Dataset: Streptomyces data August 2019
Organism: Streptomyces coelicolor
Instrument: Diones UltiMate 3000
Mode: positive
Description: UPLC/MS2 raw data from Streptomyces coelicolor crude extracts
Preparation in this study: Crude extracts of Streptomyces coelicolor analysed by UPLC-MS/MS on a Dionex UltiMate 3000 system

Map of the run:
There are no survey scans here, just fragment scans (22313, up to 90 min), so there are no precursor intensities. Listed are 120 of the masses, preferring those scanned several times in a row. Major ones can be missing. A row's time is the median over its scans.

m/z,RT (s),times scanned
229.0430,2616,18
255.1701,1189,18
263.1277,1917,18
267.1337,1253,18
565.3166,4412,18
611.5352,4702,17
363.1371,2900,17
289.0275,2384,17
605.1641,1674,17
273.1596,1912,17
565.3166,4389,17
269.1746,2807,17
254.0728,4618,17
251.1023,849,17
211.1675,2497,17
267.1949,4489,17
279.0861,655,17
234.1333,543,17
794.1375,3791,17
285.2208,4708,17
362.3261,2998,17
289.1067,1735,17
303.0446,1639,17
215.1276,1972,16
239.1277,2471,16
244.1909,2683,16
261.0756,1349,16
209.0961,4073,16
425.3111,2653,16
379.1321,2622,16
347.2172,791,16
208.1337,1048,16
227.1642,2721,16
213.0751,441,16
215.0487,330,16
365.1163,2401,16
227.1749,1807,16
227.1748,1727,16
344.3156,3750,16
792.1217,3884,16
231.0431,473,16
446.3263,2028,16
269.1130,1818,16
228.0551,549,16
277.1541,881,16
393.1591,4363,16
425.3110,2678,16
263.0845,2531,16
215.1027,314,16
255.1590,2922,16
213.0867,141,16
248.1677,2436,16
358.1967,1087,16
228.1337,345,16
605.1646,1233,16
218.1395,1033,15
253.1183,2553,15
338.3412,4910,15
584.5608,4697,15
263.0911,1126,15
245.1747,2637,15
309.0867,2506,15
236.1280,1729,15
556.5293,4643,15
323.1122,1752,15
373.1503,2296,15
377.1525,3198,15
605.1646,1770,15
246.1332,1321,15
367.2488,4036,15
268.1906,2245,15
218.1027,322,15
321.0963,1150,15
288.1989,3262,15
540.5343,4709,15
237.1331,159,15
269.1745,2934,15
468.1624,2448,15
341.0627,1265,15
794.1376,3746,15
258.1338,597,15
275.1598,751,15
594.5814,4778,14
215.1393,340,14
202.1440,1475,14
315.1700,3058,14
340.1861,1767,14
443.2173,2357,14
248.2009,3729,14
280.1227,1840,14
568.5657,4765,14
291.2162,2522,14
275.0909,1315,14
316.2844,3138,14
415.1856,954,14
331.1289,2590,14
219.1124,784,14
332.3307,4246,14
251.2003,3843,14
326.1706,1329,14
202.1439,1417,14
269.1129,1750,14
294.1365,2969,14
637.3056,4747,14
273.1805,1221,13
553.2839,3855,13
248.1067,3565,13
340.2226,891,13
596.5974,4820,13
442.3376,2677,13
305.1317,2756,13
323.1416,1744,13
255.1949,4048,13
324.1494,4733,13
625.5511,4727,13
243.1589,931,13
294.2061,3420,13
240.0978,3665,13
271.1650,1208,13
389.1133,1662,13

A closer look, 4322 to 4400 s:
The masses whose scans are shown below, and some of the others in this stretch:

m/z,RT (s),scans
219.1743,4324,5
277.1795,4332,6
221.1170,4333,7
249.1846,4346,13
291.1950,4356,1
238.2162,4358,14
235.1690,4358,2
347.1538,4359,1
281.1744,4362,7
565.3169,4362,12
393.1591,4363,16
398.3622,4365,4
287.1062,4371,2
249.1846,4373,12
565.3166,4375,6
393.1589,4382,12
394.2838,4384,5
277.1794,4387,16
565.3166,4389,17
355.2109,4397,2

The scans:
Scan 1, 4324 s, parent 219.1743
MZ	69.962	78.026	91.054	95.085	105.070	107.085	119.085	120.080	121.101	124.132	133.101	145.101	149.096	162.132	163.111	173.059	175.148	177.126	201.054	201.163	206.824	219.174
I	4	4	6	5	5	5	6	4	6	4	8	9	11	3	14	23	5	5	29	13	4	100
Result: Precursor loses H2O to 201.163, C3H6 to 177.126, C4H8 to 163.111. By mass alone: 145.101 C11H13+, 133.101 C10H13+, 121.101 C9H13+, 119.085 C9H11+, 107.085 C8H11+, 105.070 C8H9+, 95.085 C7H11+, 91.054 C7H7+.

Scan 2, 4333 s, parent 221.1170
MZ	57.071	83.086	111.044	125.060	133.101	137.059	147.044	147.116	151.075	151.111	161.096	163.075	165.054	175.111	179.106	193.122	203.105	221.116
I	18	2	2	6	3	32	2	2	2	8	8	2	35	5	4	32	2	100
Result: The ion is C13H17O3+.
Peaks: 221.116 = C13H17O3+ precursor | 203.105 = C13H15O2+ loss of H2O | 193.122 = C12H17O2+ loss of CO | 179.106 = C11H15O2+ loss of C2H2O | 175.111 = C12H15O+ loss of CH2O2 | 165.054 = C9H9O3+ loss of C4H8 | 163.075 = C10H11O2+ loss of C3H6O | 161.096 = C11H13O+ loss of C2H4O2 | 151.111 = C10H15O+ loss of C3H2O2 | 151.075 = C9H11O2+ loss of C4H6O | 147.116 = C11H15+ loss of C2H2O3 | 147.044 = C9H7O2+ loss of C4H10O | 137.059 = C8H9O2+ loss of C5H8O | 133.101 = C10H13+ loss of C3H4O3 | 125.060 = C7H9O2+ loss of C6H8O | 111.044 = C6H7O2+ loss of C7H10O | 83.086 = C6H11+ loss of C7H6O3 | 57.071 = C4H9+ loss of C9H8O3

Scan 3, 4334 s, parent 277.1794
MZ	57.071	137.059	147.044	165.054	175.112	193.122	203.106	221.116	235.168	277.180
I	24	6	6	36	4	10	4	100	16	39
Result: The ion is C17H25O3+.
Peaks: 277.180 = C17H25O3+ precursor | 235.168 = C15H23O2+ loss of C2H2O | 221.116 = C13H17O3+ loss of C4H8 | 203.106 = C13H15O2+ loss of C4H10O | 193.122 = C12H17O2+ loss of C5H8O | 175.112 = C12H15O+ loss of C5H10O2 | 165.054 = C9H9O3+ loss of C8H16 | 147.044 = C9H7O2+ loss of C8H18O | 137.059 = C8H9O2+ loss of C9H16O | 57.071 = C4H9+

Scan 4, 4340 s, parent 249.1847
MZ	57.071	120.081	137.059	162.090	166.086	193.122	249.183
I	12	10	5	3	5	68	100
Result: Precursor loses C4H8 to 193.122. Ranked ion formulas (unconfirmed): C16H25O2+, score 0.77. If C16H25O2+: assigned ions: 193.122 C12H17O2+, 137.059 C8H9O2+, 57.071 C4H9+.

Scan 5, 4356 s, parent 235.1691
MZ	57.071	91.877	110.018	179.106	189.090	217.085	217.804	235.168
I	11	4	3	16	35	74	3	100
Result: Best ion formula, uncertain: C15H23O2+. Possibly formed in the source.

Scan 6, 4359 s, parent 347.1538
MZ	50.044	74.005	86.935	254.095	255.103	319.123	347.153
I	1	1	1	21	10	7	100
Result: Best ion formula, uncertain: C25H19N2+.
Peaks: 347.153 = C25H19N2+ precursor | 319.123 = C23H15N2+ loss of C2H4 | 255.103 = C19H13N+• | 254.095 = C19H12N+ loss of C6H7N
Ranked candidates for C25H18N2 [M+H]+: 9,9'-spirobi[10H-acridine], c1ccc2c(c1)Nc1ccccc1C21c2ccccc2Nc2ccccc21 (14%) | NC1=C=C=C(C2(c3ccc(N)cc3)c3ccccc3-c3ccccc32)C=C1 (3%) | not listed (83%)

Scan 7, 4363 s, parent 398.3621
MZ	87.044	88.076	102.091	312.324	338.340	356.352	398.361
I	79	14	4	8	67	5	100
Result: Best ion formula, uncertain: C24H48NO3+.
Peaks: 398.361 = C24H48NO3+ precursor | 356.352 = C22H46NO2+ loss of C2H2O | 338.340 = C22H44NO+ loss of C2H4O2 | 312.324 = C20H42NO+ loss of C4H6O2 | 102.091 = C5H12NO+ | 88.076 = C4H10NO+ | 87.044 = C4H7O2+

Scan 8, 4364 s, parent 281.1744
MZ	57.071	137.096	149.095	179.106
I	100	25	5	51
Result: C16H25O4+; most likely C16H24O4 as [M+H]+. No structure assigned.
Peaks: 179.106 = C11H15O2+ loss of C5H10O2 | 149.095 = C10H13O+ loss of C6H12O3 | 137.096 = C9H13O+ loss of C7H12O3 | 57.071 = C4H9+
Ranked candidates for C16H24O4 [M+H]+: CCC(C)C(=O)OC12CC3CC(C)(CC(C1)C(=O)O3)C2 (10%) | not listed (90%)

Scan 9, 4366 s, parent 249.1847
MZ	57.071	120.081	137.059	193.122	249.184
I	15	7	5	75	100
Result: Likely 3',5'-Bis(tert-butyl)-4'-hydroxyacetophenone, CC(=O)c1cc(C(C)(C)C)c(O)c(C(C)(C)C)c1 (C16H24O2, [M+H]+).
Peaks: 249.184 = C16H25O2+ precursor | 193.122 = C12H17O2+ loss of C4H8 | 137.059 = C8H9O2+ loss of C8H16 | 57.071 = C4H9+ loss of C12H16O2
Ranked candidates for C16H24O2 [M+H]+: 3',5'-Bis(tert-butyl)-4'-hydroxyacetophenone, CC(=O)c1cc(C(C)(C)C)c(O)c(C(C)(C)C)c1 (76%) | 1-(3,5-ditert-butyl-2-hydroxyphenyl)ethanone, CC(=O)c1cc(C(C)(C)C)cc(C(C)(C)C)c1O (3%) | 7-tert-butyl-2,2,8-trimethyl-3,4-dihydrochromen-6-ol, Cc1c2c(cc(O)c1C(C)(C)C)CCC(C)(C)O2 (3%) | not listed (18%)

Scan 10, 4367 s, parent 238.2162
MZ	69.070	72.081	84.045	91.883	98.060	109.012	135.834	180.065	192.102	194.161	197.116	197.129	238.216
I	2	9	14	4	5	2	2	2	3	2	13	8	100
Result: By mass alone: 98.060 C5H8NO+, 84.045 C4H6NO+, 72.081 C4H10N+, 69.070 C5H9+.

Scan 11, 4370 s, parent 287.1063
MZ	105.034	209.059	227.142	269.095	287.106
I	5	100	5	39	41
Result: C20H15O2+; most likely C20H14O2 as [M+H]+. No structure assigned.
Peaks: 287.106 = C20H15O2+ precursor | 269.095 = C20H13O+ loss of H2O | 209.059 = C14H9O2+ loss of C6H6 | 105.034 = C7H5O+ loss of C13H10O
Ranked candidates: 3,3-diphenyl-2-benzofuran-1-one, O=C1OC(c2ccccc2)(c2ccccc2)c2ccccc21 as [M+H]+ (12%) | 2-[hydroxy(diphenyl)methyl]benzoic acid, O=C(O)c1ccccc1C(O)(c1ccccc1)c1ccccc1 as [M+H-H2O]+ (9%) | 10-hydroxy-10-phenylanthracen-9-one, O=C1c2ccccc2C(O)(c2ccccc2)c2ccccc21 as [M+H]+ (4%) | (2-benzoylphenyl)-phenylmethanone, O=C(c1ccccc1)c1ccccc1C(=O)c1ccccc1 as [M+H]+ (3%) | not listed (72%)

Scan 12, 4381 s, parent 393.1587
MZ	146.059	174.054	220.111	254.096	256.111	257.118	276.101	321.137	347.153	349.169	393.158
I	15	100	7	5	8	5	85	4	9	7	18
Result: C26H21N2O2+; most likely C26H20N2O2 as [M+H]+. No structure assigned. Likely class: Indoles and derivatives.
Peaks: 393.158 = C26H21N2O2+ precursor | 349.169 = C25H21N2+ loss of CO2 | 347.153 = C25H19N2+ loss of CH2O2 | 321.137 = C23H17N2+ loss of C3H4O2 | 276.101 = C18H14NO2+ loss of C8H7N | 256.111 = C19H14N+ loss of C7H7NO2 | 254.096 = C19H12N+ loss of C7H9NO2 | 220.111 = C16H14N+ loss of C10H7NO2 | 174.054 = C10H8NO2+ | 146.059 = C9H8NO+

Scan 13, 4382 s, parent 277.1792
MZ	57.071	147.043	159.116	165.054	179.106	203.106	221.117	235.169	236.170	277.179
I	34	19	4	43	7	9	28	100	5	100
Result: The ion is C17H25O3+.
Peaks: 277.179 = C17H25O3+ precursor | 235.169 = C15H23O2+ loss of C2H2O | 221.117 = C13H17O3+ loss of C4H8 | 203.106 = C13H15O2+ loss of C4H10O | 179.106 = C11H15O2+ loss of C6H10O | 165.054 = C9H9O3+ loss of C8H16 | 159.116 = C12H15+ loss of C5H10O3 | 147.043 = C9H7O2+ loss of C8H18O | 57.071 = C4H9+
Ranked candidates for C17H24O3 [M+H]+: CC(=O)OC=C1C=C(C(C)(C)C)C(=O)C(C(C)(C)C)=C1 (26%) | (3,6-ditert-butyl-2-formylphenyl) acetate, CC(=O)Oc1c(C(C)(C)C)ccc(C(C)(C)C)c1C=O (3%) | not listed (71%)

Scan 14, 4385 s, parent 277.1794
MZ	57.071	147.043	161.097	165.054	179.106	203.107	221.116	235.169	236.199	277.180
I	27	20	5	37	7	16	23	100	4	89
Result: The ion is C17H25O3+.
Peaks: 277.180 = C17H25O3+ precursor | 235.169 = C15H23O2+ loss of C2H2O | 221.116 = C13H17O3+ loss of C4H8 | 203.107 = C13H15O2+ loss of C4H10O | 179.106 = C11H15O2+ loss of C6H10O | 165.054 = C9H9O3+ loss of C8H16 | 161.097 = C11H13O+ loss of C6H12O2 | 147.043 = C9H7O2+ loss of C8H18O | 57.071 = C4H9+
Ranked candidates for C17H24O3 [M+H]+: CC(=O)OC=C1C=C(C(C)(C)C)C(=O)C(C(C)(C)C)=C1 (26%) | (3,6-ditert-butyl-2-formylphenyl) acetate, CC(=O)Oc1c(C(C)(C)C)ccc(C(C)(C)C)c1C=O (3%) | not listed (71%)

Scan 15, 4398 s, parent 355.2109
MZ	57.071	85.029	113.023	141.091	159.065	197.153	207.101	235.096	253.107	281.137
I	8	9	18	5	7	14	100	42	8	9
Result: Best ion formula, uncertain: C19H31O6+.
Peaks: 281.137 = C15H21O5+ loss of C4H10O | 253.107 = C13H17O5+ loss of C6H14O | 207.101 = C12H15O3+ loss of C7H16O3 | 197.153 = C12H21O2+ loss of C7H10O4 | 159.065 = C7H11O4+ loss of C12H20O2 | 141.091 = C8H13O2+ | 113.023 = C5H5O3+ | 85.029 = C4H5O2+ | 57.071 = C4H9+

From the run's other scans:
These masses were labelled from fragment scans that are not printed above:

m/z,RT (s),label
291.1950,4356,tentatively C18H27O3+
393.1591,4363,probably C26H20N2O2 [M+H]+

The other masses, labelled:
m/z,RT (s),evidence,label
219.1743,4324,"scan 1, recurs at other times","unlabelled (perhaps background, or a peak's tail)"
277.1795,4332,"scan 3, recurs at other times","C17H25O3+ (perhaps background, or a peak's tail)"
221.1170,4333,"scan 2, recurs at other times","C13H17O3+ (perhaps background, or a peak's tail)"
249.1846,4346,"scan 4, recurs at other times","unlabelled (perhaps background, or a peak's tail)"
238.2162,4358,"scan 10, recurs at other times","unlabelled (perhaps background, or a peak's tail)"
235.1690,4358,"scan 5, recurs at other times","tentatively C15H23O2+ (perhaps background, or a peak's tail)"
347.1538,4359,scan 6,tentatively C25H19N2+
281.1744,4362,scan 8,probably C16H24O4 [M+H]+
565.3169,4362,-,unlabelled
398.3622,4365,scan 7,tentatively C24H48NO3+
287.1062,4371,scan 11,probably C20H14O2 [M+H]+
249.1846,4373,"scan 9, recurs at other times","likely 3',5'-Bis(tert-butyl)-4'-hydroxyacetophenone, C16H24O2 [M+H]+, usually a lab contaminant (perhaps background, or a peak's tail)"
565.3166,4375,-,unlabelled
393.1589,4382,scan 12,probably C26H20N2O2 [M+H]+
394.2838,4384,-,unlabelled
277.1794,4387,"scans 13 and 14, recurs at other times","C17H25O3+ (perhaps background, or a peak's tail)"
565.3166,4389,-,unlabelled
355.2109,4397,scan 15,tentatively C19H31O6+